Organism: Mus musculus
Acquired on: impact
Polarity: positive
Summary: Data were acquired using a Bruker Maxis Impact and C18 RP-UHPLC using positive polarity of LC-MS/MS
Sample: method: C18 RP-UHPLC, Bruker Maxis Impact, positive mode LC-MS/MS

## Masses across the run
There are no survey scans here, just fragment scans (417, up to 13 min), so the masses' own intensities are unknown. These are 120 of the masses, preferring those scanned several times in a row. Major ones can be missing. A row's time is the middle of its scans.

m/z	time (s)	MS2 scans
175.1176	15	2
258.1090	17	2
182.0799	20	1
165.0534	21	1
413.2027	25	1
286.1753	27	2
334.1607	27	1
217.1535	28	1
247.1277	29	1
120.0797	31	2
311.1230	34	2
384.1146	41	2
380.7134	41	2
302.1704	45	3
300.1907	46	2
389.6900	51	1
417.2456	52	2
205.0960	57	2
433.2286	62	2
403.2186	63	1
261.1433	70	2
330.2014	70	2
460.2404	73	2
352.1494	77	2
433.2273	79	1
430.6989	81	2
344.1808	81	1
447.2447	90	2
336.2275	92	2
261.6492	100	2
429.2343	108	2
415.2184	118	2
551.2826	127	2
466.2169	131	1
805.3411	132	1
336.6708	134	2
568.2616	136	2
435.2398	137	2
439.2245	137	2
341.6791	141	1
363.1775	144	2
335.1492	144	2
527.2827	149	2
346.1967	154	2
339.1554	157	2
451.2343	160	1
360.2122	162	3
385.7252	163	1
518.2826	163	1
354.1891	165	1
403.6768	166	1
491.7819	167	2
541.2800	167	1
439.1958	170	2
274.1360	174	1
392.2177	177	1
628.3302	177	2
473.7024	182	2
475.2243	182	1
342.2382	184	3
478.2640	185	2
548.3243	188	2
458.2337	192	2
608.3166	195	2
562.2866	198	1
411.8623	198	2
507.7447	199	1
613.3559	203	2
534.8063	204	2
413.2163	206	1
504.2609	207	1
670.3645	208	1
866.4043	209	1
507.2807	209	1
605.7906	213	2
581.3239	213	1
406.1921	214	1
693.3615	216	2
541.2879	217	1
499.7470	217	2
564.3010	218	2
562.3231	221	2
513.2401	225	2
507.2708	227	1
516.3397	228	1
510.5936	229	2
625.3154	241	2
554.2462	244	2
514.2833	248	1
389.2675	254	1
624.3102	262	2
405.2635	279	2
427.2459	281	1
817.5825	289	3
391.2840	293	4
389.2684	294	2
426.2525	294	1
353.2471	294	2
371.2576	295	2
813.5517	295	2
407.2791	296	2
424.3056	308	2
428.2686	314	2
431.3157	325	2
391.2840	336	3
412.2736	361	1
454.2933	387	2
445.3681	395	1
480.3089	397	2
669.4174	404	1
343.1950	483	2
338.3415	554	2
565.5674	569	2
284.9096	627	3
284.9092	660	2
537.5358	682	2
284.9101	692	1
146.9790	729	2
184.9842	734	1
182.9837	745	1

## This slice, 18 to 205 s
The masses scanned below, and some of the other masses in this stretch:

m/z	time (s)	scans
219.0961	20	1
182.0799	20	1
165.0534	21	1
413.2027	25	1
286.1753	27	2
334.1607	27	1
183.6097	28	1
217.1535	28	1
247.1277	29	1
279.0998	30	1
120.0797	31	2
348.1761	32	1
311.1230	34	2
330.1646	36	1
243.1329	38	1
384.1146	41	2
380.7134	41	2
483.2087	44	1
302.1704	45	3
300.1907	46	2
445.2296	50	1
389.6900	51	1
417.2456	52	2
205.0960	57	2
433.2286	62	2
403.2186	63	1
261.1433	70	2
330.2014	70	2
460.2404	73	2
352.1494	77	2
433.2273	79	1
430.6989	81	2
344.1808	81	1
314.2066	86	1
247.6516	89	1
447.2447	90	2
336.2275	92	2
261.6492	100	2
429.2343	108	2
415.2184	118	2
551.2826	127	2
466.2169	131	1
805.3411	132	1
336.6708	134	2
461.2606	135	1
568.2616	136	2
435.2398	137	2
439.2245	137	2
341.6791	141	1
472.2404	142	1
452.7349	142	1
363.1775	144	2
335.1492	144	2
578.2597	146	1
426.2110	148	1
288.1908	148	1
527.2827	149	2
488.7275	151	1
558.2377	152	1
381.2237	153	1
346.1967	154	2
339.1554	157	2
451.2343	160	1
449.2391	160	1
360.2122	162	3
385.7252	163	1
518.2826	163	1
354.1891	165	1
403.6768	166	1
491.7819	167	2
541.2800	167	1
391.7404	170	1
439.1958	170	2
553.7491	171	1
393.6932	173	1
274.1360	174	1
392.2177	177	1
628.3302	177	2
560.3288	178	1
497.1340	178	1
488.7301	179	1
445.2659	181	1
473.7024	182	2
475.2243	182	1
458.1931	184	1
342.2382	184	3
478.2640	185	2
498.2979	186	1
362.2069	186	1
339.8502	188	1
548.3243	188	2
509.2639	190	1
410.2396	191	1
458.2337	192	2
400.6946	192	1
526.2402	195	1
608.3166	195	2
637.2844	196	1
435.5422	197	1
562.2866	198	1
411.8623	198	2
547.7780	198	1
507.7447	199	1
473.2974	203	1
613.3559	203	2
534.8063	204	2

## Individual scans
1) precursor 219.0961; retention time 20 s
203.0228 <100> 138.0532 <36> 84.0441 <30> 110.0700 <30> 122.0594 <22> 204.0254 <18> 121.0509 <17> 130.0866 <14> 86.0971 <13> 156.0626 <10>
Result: Best ion formula, uncertain: C8H15N2O5+. A better scan would help confirm this.

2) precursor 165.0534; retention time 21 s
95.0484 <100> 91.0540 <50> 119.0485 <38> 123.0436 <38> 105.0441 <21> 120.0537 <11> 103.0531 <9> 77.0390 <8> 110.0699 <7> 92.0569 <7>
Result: Ion formula C9H9O3+; adduct and structure open.
Fragment ions:
m/z 77.0390 C6H5+ loss of C3H4O3
m/z 91.0540 C7H7+ loss of C2H2O3
m/z 95.0484 C6H7O+ loss of C3H2O2
m/z 103.0531 C8H7+ loss of CH2O3
m/z 119.0485 C8H7O+ loss of CH2O2
m/z 123.0436 C7H7O2+ loss of C2H2O

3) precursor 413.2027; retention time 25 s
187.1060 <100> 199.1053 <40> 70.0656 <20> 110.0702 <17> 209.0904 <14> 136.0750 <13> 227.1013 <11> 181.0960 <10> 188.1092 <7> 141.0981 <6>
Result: Likely formula C18H28N4O7 ([M+H]+, ion C18H29N4O7+).
Possible structures for C18H28N4O7 [M+H]+ (probability):
0.16 CC(NC(=O)C1CCCN1C(=O)C(CCC(=O)O)NC(=O)C1CCCN1)C(=O)O (in silico)
0.03 CC(NC(=O)C1CCCN1C(=O)C1CCCN1C(=O)C(N)CCC(=O)O)C(=O)O (in silico)
0.81 something else
Fragment ions:
m/z 70.0656 C4H8N+
m/z 110.0702 C5H8N3+
m/z 136.0750 C8H10NO+
m/z 181.0960 C9H13N2O2+
m/z 187.1060 C8H15N2O3+
m/z 199.1053 C9H15N2O3+
m/z 209.0904 C10H13N2O3+
m/z 227.1013 C10H15N2O4+ loss of C8H14N2O3

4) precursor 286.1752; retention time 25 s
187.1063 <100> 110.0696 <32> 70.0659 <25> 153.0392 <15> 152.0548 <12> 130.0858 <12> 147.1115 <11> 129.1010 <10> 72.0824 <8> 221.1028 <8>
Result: Likely formula C13H23N3O4 ([M+H]+, ion C13H24N3O4+).
Fragment ions:
m/z 110.0696 C5H8N3+ loss of C8H16O4
m/z 129.1010 C6H13N2O+ loss of C7H11NO3
m/z 130.0858 C6H12NO2+ loss of C7H12N2O2
m/z 147.1115 C6H15N2O2+ loss of C7H9NO2
m/z 187.1063 C8H15N2O3+ loss of C5H9NO

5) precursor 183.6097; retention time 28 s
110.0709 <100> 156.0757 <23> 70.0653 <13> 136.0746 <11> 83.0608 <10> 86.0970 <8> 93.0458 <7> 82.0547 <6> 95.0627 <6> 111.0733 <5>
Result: Unknown.

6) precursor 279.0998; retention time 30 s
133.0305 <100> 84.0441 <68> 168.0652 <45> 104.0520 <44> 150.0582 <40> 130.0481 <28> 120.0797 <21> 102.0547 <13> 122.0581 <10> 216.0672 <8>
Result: Formula C10H18N2O5S, ion [M+H]+. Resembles gamma-Glutamylmethionine (CSCCC(N=C(O)CCC(N)C(=O)O)C(=O)O) but not peak for peak; possibly an isomer.
Fragment ions:
m/z 84.0441 C4H6NO+ loss of C6H13NO4S
m/z 102.0547 C4H8NO2+ loss of C6H11NO3S
m/z 104.0520 C4H10NS+ loss of C6H9NO5
m/z 130.0481 C5H8NO3+ loss of C5H11NO2S
m/z 133.0305 C5H9O2S+ loss of C5H10N2O3
m/z 150.0582 C5H12NO2S+ loss of C5H7NO3
m/z 168.0652 C8H10NO3+
m/z 216.0672 C9H14NO3S+ loss of CH5NO2

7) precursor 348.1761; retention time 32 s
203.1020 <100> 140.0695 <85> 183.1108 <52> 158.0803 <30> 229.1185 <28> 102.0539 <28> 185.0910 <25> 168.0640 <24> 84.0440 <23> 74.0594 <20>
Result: Likely formula C14H25N3O7 ([M+H]+, ion C14H26N3O7+).
Possible structures for C14H25N3O7 [M+H]+ (probability):
0.46 Thr-Glu-Val, CC(C)C(NC(=O)C(CCC(=O)O)NC(=O)C(N)C(C)O)C(=O)O
0.04 Val-Glu-Thr, CC(C)C(N)C(=O)NC(CCC(=O)O)C(=O)NC(C(=O)O)C(C)O
0.50 something else
Fragment ions:
m/z 74.0594 C3H8NO+
m/z 84.0440 C4H6NO+
m/z 102.0539 C4H8NO2+
m/z 140.0695 C7H10NO2+
m/z 158.0803 C7H12NO3+ loss of C7H14N2O4
m/z 168.0640 C8H10NO3+ loss of C6H16N2O4
m/z 183.1108 C9H15N2O2+ loss of C5H11NO5
m/z 185.0910 C8H13N2O3+ loss of C6H13NO4
m/z 203.1020 C8H15N2O4+ loss of C6H11NO3
m/z 229.1185 C13H15N3O+•

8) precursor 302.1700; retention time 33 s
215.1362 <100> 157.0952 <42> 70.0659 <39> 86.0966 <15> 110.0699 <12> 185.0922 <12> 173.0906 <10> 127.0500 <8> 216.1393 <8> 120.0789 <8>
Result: Fragments with one fitting formula: 173.0906 C7H13N2O3+, 110.0699 C5H8N3+, 86.0966 C5H12N+.

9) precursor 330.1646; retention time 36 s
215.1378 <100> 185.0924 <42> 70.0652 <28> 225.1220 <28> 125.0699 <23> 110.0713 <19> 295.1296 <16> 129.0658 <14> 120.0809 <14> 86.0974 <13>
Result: Tentatively Asp-Pro-Val, CC(C)C(NC(=O)C1CCCN1C(=O)C(N)CC(=O)O)C(=O)O or a related isomer (C14H23N3O6, [M+H]+).
Fragment ions:
m/z 70.0652 C4H8N+
m/z 110.0713 C5H8N3+
m/z 125.0699 C6H9N2O+
m/z 129.0658 C5H9N2O2+
m/z 215.1378 C10H19N2O3+ loss of C4H5NO3
m/z 225.1220 C11H17N2O3+ loss of C3H7NO3

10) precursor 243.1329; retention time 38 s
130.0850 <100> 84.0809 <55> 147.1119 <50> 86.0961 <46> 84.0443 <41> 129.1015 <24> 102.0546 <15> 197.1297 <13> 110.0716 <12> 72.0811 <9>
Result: Ion formula C11H19N2O4+; adduct and structure open.
Fragment ions:
m/z 72.0811 C4H10N+ loss of C7H9NO4
m/z 84.0443 C4H6NO+ loss of C7H13NO3
m/z 84.0809 C5H10N+ loss of C6H9NO4
m/z 86.0961 C5H12N+ loss of C6H7NO4
m/z 102.0546 C4H8NO2+ loss of C7H11NO2
m/z 129.1015 C6H13N2O+ loss of C5H6O3
m/z 130.0850 C6H12NO2+ loss of C5H7NO2
m/z 147.1119 C6H15N2O2+ loss of C5H4O2

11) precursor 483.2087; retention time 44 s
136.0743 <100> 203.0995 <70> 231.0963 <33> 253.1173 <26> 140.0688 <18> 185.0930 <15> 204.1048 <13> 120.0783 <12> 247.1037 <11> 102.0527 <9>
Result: Unassigned.

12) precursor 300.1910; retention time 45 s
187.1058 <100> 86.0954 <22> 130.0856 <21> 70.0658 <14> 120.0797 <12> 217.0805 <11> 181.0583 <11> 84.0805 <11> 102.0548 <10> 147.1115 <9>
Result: Likely formula C14H25N3O4 ([M+H]+, ion C14H26N3O4+).
Possible structures for C14H25N3O4 [M+H]+ (probability):
0.06 Ile-Pro-Ala, CCC(C)C(N)C(=O)N1CCCC1C(=O)NC(C)C(=O)O
0.04 Leu-Pro-Ala, CC(C)CC(N)C(=O)N1CCCC1C(=O)NC(C)C(=O)O
0.90 something else
Fragment ions:
m/z 84.0805 C5H10N+
m/z 86.0954 C5H12N+
m/z 102.0548 C4H8NO2+ loss of C10H18N2O2
m/z 130.0856 C6H12NO2+ loss of C8H14N2O2
m/z 147.1115 C6H15N2O2+ loss of C8H11NO2
m/z 187.1058 C8H15N2O3+ loss of C6H11NO

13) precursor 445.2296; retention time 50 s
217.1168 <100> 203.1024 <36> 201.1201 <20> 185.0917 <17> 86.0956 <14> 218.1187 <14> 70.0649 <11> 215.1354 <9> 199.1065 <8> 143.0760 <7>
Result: Fragments with one fitting formula: 86.0956 C5H12N+, 70.0649 C4H8N+.

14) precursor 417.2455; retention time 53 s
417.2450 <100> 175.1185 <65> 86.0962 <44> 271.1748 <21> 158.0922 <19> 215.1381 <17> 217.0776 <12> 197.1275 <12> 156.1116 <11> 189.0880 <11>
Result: Likely formula C17H32N6O6 ([M+H]+, ion C17H33N6O6+).
Fragment ions:
m/z 86.0962 C5H12N+
m/z 156.1116 C7H14N3O+
m/z 158.0922 C6H12N3O2+
m/z 175.1185 C6H15N4O2+
m/z 189.0880 C8H9N6+
m/z 197.1275 C10H17N2O2+
m/z 215.1381 C10H19N2O3+
m/z 271.1748 C12H23N4O3+ loss of C5H10N2O3
m/z 417.2450 C17H33N6O6+ (precursor)

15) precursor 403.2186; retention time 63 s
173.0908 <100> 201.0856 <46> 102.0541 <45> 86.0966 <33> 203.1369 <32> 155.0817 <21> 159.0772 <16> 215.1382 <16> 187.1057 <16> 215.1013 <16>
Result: Likely formula C17H30N4O7 ([M+H]+, ion C17H31N4O7+).
Fragment ions:
m/z 86.0966 C5H12N+
m/z 102.0541 C4H8NO2+
m/z 159.0772 C9H9N3+•
m/z 173.0908 C7H13N2O3+
m/z 187.1057 C8H15N2O3+
m/z 201.0856 C8H13N2O4+
m/z 203.1369 C9H19N2O3+
m/z 215.1013 C9H15N2O4+ loss of C8H16N2O3
m/z 215.1382 C10H19N2O3+ loss of C7H12N2O4

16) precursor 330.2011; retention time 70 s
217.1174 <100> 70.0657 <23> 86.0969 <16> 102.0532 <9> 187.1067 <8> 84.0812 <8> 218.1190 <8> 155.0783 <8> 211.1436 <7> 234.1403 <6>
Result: Likely formula C15H27N3O5 ([M+H]+, ion C15H28N3O5+).
Possible structures for C15H27N3O5 [M+H]+ (probability):
0.23 Ile-Pro-Thr, CCC(C)C(N)C(=O)N1CCCC1C(=O)NC(C(=O)O)C(C)O
0.77 something else
Fragment ions:
m/z 84.0812 C5H10N+
m/z 187.1067 C8H15N2O3+ loss of C7H13NO2
m/z 211.1436 C11H19N2O2+ loss of C4H9NO3
m/z 217.1174 C9H17N2O4+ loss of C6H11NO

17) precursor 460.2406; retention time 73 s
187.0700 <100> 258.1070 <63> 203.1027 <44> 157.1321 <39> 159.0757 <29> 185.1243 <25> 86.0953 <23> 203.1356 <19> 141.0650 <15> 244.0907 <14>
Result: Likely formula C19H33N5O8 ([M+H]+, ion C19H34N5O8+).
Fragment ions:
m/z 86.0953 C5H12N+
m/z 141.0650 C6H9N2O2+
m/z 157.1321 C8H17N2O+
m/z 159.0757 C6H11N2O3+
m/z 187.0700 C7H11N2O4+
m/z 244.0907 C9H14N3O5+
m/z 258.1070 C10H16N3O5+

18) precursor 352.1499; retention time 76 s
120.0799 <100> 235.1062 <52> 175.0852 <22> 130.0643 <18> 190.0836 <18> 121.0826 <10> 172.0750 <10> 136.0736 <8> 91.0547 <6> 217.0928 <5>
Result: Tentatively Asp-Phe-Ala, CC(NC(=O)C(Cc1ccccc1)NC(=O)C(N)CC(=O)O)C(=O)O or a related isomer (C16H21N3O6, [M+H]+).
Fragment ions:
m/z 130.0643 C9H8N+
m/z 172.0750 C11H10NO+ loss of C5H12N2O5
m/z 175.0852 C10H11N2O+ loss of C6H11NO5
m/z 235.1062 C12H15N2O3+ loss of C4H7NO3

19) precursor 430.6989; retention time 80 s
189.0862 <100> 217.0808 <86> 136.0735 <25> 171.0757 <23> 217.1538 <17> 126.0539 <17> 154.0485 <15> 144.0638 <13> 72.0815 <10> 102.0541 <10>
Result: Fragments with one fitting formula: 144.0638 C6H10NO3+, 102.0541 C4H8NO2+.

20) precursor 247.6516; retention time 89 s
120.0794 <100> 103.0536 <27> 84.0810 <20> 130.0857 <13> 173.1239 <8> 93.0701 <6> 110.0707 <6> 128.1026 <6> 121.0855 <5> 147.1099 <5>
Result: Unassigned.

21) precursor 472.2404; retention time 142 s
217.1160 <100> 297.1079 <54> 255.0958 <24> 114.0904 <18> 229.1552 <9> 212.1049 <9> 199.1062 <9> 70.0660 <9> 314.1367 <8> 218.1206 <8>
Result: Likely formula C20H33N5O8 ([M+H]+, ion C20H34N5O8+).
Possible structures for C20H33N5O8 [M+H]+ (probability):
0.17 CC(=O)NC(C(=O)NC(CC(N)=O)C(=O)N1CCCC1C(=O)NC(C(=O)O)C(C)O)C(C)C (in silico)
0.83 something else
Fragment ions:
m/z 114.0904 C6H12NO+
m/z 199.1062 C9H15N2O3+
m/z 212.1049 C14H14NO+
m/z 217.1160 C9H17N2O4+
m/z 255.0958 C11H15N2O5+
m/z 297.1079 C13H17N2O6+ loss of C7H17N3O2
m/z 314.1367 C18H20NO4+

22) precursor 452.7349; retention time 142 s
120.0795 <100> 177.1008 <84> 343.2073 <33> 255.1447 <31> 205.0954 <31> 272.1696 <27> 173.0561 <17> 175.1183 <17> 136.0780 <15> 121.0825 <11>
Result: No annotation.

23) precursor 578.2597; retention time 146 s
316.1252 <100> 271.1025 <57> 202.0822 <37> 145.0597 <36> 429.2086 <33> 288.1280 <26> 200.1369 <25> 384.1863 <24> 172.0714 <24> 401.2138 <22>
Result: Likely formula C22H39N7O9S ([M+H]+, ion C22H40N7O9S+). Likely class: Polypeptides.
Fragment ions:
m/z 145.0597 C5H9N2O3+
m/z 172.0714 C6H10N3O3+
m/z 202.0822 C8H8N7+
m/z 271.1025 C10H15N4O5+
m/z 316.1252 C8H22N5O6S+
m/z 384.1863 C16H26N5O6+ loss of C6H14N2O3S

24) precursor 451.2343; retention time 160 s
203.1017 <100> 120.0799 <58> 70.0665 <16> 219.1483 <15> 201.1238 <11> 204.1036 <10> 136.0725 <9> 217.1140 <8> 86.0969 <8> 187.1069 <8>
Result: No annotation.

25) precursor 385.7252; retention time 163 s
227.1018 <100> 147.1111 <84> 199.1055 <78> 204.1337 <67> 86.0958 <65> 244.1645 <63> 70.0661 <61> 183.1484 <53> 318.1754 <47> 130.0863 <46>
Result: Fragments with one fitting formula: 147.1111 C6H15N2O2+, 130.0863 C6H12NO2+, 86.0958 C5H12N+.

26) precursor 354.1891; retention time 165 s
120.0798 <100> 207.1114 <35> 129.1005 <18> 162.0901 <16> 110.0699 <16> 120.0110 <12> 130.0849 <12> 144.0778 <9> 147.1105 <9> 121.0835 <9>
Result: Fragments with one fitting formula: 110.0699 C5H8N3+.

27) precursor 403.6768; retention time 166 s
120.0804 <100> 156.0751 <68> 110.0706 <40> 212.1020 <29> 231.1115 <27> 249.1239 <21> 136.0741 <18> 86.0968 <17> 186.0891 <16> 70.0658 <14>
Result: Fragments with one fitting formula: 156.0751 C6H10N3O2+, 86.0968 C5H12N+.

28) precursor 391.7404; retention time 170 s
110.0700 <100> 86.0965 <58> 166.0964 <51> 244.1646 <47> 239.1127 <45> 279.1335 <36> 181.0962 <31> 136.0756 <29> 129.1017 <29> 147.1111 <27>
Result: Fragments with one fitting formula: 147.1111 C6H15N2O2+, 136.0756 C8H10NO+, 129.1017 C6H13N2O+, 110.0700 C5H8N3+, 86.0965 C5H12N+.

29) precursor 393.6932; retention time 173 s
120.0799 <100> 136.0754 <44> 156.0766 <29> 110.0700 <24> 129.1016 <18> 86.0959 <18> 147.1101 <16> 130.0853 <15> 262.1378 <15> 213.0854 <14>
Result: Fragments with one fitting formula: 136.0754 C8H10NO+, 129.1016 C6H13N2O+, 110.0700 C5H8N3+, 86.0959 C5H12N+.

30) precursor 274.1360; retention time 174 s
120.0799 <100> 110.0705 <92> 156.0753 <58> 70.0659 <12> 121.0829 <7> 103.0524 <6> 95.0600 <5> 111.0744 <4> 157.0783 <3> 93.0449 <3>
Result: Unknown.

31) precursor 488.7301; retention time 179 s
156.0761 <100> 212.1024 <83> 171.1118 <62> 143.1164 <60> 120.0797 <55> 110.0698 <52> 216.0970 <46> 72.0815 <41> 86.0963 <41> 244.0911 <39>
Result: Fragments with one fitting formula: 110.0698 C5H8N3+, 86.0963 C5H12N+.

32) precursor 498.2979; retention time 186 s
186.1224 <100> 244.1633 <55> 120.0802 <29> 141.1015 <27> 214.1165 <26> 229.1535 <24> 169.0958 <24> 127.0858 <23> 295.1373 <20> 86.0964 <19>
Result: Fragments with one fitting formula: 141.1015 C7H13N2O+, 86.0964 C5H12N+.

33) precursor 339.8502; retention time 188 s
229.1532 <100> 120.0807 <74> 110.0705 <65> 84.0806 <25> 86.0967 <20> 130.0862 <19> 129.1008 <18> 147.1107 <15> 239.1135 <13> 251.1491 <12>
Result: Fragments with one fitting formula: 130.0862 C6H12NO2+, 110.0705 C5H8N3+, 86.0967 C5H12N+, 84.0806 C5H10N+.

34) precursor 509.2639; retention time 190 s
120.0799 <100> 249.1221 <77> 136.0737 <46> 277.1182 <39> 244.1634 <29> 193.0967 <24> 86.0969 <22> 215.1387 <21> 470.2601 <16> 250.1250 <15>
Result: Not annotated.

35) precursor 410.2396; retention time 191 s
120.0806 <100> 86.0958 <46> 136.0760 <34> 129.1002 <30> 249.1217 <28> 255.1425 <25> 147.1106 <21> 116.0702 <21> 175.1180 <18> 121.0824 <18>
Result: Fragments with one fitting formula: 116.0702 C5H10NO2+, 86.0958 C5H12N+.

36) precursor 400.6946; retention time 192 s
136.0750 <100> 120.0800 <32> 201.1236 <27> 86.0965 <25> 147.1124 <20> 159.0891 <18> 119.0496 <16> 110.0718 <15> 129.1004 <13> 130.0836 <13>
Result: Fragments with one fitting formula: 136.0750 C8H10NO+, 86.0965 C5H12N+.

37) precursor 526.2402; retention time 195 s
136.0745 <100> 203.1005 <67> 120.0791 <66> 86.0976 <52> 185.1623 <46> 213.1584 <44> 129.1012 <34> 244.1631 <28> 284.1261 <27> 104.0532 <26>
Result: Not annotated.

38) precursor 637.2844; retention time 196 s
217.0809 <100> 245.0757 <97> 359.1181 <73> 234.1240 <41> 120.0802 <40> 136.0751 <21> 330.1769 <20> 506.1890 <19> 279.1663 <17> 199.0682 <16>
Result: Fragments with one fitting formula: 136.0751 C8H10NO+.

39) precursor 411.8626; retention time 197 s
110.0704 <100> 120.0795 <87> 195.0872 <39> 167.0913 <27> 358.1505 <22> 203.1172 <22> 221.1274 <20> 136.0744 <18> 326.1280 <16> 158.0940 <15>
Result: Fragments with one fitting formula: 110.0704 C5H8N3+.

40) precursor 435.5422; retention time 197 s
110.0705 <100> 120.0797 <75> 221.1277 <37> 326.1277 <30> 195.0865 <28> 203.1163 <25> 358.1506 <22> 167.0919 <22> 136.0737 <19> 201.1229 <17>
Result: No annotation.

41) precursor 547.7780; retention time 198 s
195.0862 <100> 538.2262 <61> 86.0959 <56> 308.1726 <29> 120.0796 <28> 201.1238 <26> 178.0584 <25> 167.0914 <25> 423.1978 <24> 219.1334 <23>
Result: Fragments with one fitting formula: 86.0959 C5H12N+.

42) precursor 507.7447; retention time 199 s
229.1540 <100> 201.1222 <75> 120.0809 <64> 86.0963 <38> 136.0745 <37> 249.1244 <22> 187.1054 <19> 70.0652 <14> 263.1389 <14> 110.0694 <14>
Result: Fragments with one fitting formula: 86.0963 C5H12N+, 70.0652 C4H8N+.

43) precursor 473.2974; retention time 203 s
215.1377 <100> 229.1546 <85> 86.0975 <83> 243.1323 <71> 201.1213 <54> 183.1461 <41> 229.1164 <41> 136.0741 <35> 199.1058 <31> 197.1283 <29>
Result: Likely formula C22H40N4O7 ([M+H]+, ion C22H41N4O7+).
Fragment ions:
m/z 136.0741 C8H10NO+
m/z 197.1283 C10H17N2O2+
m/z 199.1058 C9H15N2O3+
m/z 201.1213 C9H17N2O3+
m/z 215.1377 C10H19N2O3+
m/z 229.1164 C10H17N2O4+
m/z 229.1546 C14H19N3+•
m/z 243.1323 C11H19N2O4+

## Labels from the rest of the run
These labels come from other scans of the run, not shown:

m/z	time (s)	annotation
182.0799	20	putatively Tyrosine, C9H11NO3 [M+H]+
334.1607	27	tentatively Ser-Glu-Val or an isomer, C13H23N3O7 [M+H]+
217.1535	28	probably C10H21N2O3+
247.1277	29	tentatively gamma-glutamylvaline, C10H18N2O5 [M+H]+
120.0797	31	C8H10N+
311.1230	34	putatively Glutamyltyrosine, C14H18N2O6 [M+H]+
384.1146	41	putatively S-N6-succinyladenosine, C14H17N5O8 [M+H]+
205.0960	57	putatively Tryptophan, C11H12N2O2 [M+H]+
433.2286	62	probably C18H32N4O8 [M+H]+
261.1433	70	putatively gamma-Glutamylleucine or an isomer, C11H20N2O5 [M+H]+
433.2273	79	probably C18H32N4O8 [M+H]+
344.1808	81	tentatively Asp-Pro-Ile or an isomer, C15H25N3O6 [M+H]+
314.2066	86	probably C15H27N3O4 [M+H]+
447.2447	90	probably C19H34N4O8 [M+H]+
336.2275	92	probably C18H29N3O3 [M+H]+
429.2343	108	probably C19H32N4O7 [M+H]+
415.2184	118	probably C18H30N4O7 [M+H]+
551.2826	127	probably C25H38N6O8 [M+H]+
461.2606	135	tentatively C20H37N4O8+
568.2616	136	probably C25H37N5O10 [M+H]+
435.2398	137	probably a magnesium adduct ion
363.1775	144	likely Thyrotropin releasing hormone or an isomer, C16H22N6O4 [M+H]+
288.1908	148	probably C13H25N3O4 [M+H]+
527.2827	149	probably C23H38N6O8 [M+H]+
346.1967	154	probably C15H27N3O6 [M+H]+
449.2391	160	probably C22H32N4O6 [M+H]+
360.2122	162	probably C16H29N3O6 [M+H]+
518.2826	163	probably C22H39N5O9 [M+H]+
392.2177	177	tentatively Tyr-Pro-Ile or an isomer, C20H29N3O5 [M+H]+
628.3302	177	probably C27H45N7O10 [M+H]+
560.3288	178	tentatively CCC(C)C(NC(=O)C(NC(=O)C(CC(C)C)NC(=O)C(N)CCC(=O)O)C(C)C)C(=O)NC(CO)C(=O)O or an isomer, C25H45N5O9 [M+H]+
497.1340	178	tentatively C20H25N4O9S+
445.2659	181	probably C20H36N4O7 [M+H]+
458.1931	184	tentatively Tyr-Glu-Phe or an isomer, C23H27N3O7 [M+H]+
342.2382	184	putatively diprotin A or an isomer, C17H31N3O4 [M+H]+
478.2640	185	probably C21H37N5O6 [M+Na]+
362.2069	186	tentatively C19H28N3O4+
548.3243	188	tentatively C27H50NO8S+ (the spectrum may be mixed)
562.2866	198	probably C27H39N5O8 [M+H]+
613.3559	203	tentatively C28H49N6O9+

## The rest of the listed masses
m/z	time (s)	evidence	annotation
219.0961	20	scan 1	tentatively C8H15N2O5+
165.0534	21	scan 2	C9H9O3+
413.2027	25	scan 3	probably C18H28N4O7 [M+H]+
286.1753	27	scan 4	probably C13H23N3O4 [M+H]+
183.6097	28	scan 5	not assigned
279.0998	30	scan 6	tentatively gamma-Glutamylmethionine or an isomer, C10H18N2O5S [M+H]+
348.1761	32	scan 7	probably C14H25N3O7 [M+H]+
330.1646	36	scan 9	tentatively Asp-Pro-Val or an isomer, C14H23N3O6 [M+H]+
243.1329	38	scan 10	C11H19N2O4+
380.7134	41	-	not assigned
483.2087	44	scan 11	not assigned
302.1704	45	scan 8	not assigned
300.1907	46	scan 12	probably C14H25N3O4 [M+H]+
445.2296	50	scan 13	not assigned
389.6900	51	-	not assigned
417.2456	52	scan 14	probably C17H32N6O6 [M+H]+
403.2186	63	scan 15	probably C17H30N4O7 [M+H]+
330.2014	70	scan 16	probably C15H27N3O5 [M+H]+
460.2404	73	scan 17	probably C19H33N5O8 [M+H]+
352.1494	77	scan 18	tentatively Asp-Phe-Ala or an isomer, C16H21N3O6 [M+H]+
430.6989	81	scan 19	not assigned
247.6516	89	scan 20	not assigned
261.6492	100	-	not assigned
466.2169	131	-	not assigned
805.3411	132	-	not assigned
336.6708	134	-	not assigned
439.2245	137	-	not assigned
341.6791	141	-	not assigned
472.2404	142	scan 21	probably C20H33N5O8 [M+H]+
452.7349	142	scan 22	not assigned
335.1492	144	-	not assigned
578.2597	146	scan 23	probably C22H39N7O9S [M+H]+
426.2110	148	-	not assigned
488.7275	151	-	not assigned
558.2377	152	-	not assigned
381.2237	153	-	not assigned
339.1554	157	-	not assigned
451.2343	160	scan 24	not assigned
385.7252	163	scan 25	not assigned
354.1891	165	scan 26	not assigned
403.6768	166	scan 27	not assigned
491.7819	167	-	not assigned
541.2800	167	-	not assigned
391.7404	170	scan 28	not assigned
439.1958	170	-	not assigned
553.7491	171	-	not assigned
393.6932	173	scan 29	not assigned
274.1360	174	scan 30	not assigned
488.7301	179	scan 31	not assigned
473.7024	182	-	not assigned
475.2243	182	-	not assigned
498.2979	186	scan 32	not assigned
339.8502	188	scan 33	not assigned
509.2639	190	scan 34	not assigned
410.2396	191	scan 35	not assigned
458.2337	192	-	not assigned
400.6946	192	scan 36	not assigned
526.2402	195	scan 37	not assigned
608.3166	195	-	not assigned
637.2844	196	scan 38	not assigned
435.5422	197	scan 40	not assigned
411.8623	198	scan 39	not assigned
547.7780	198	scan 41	not assigned
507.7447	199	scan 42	not assigned
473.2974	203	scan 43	probably C22H40N4O7 [M+H]+
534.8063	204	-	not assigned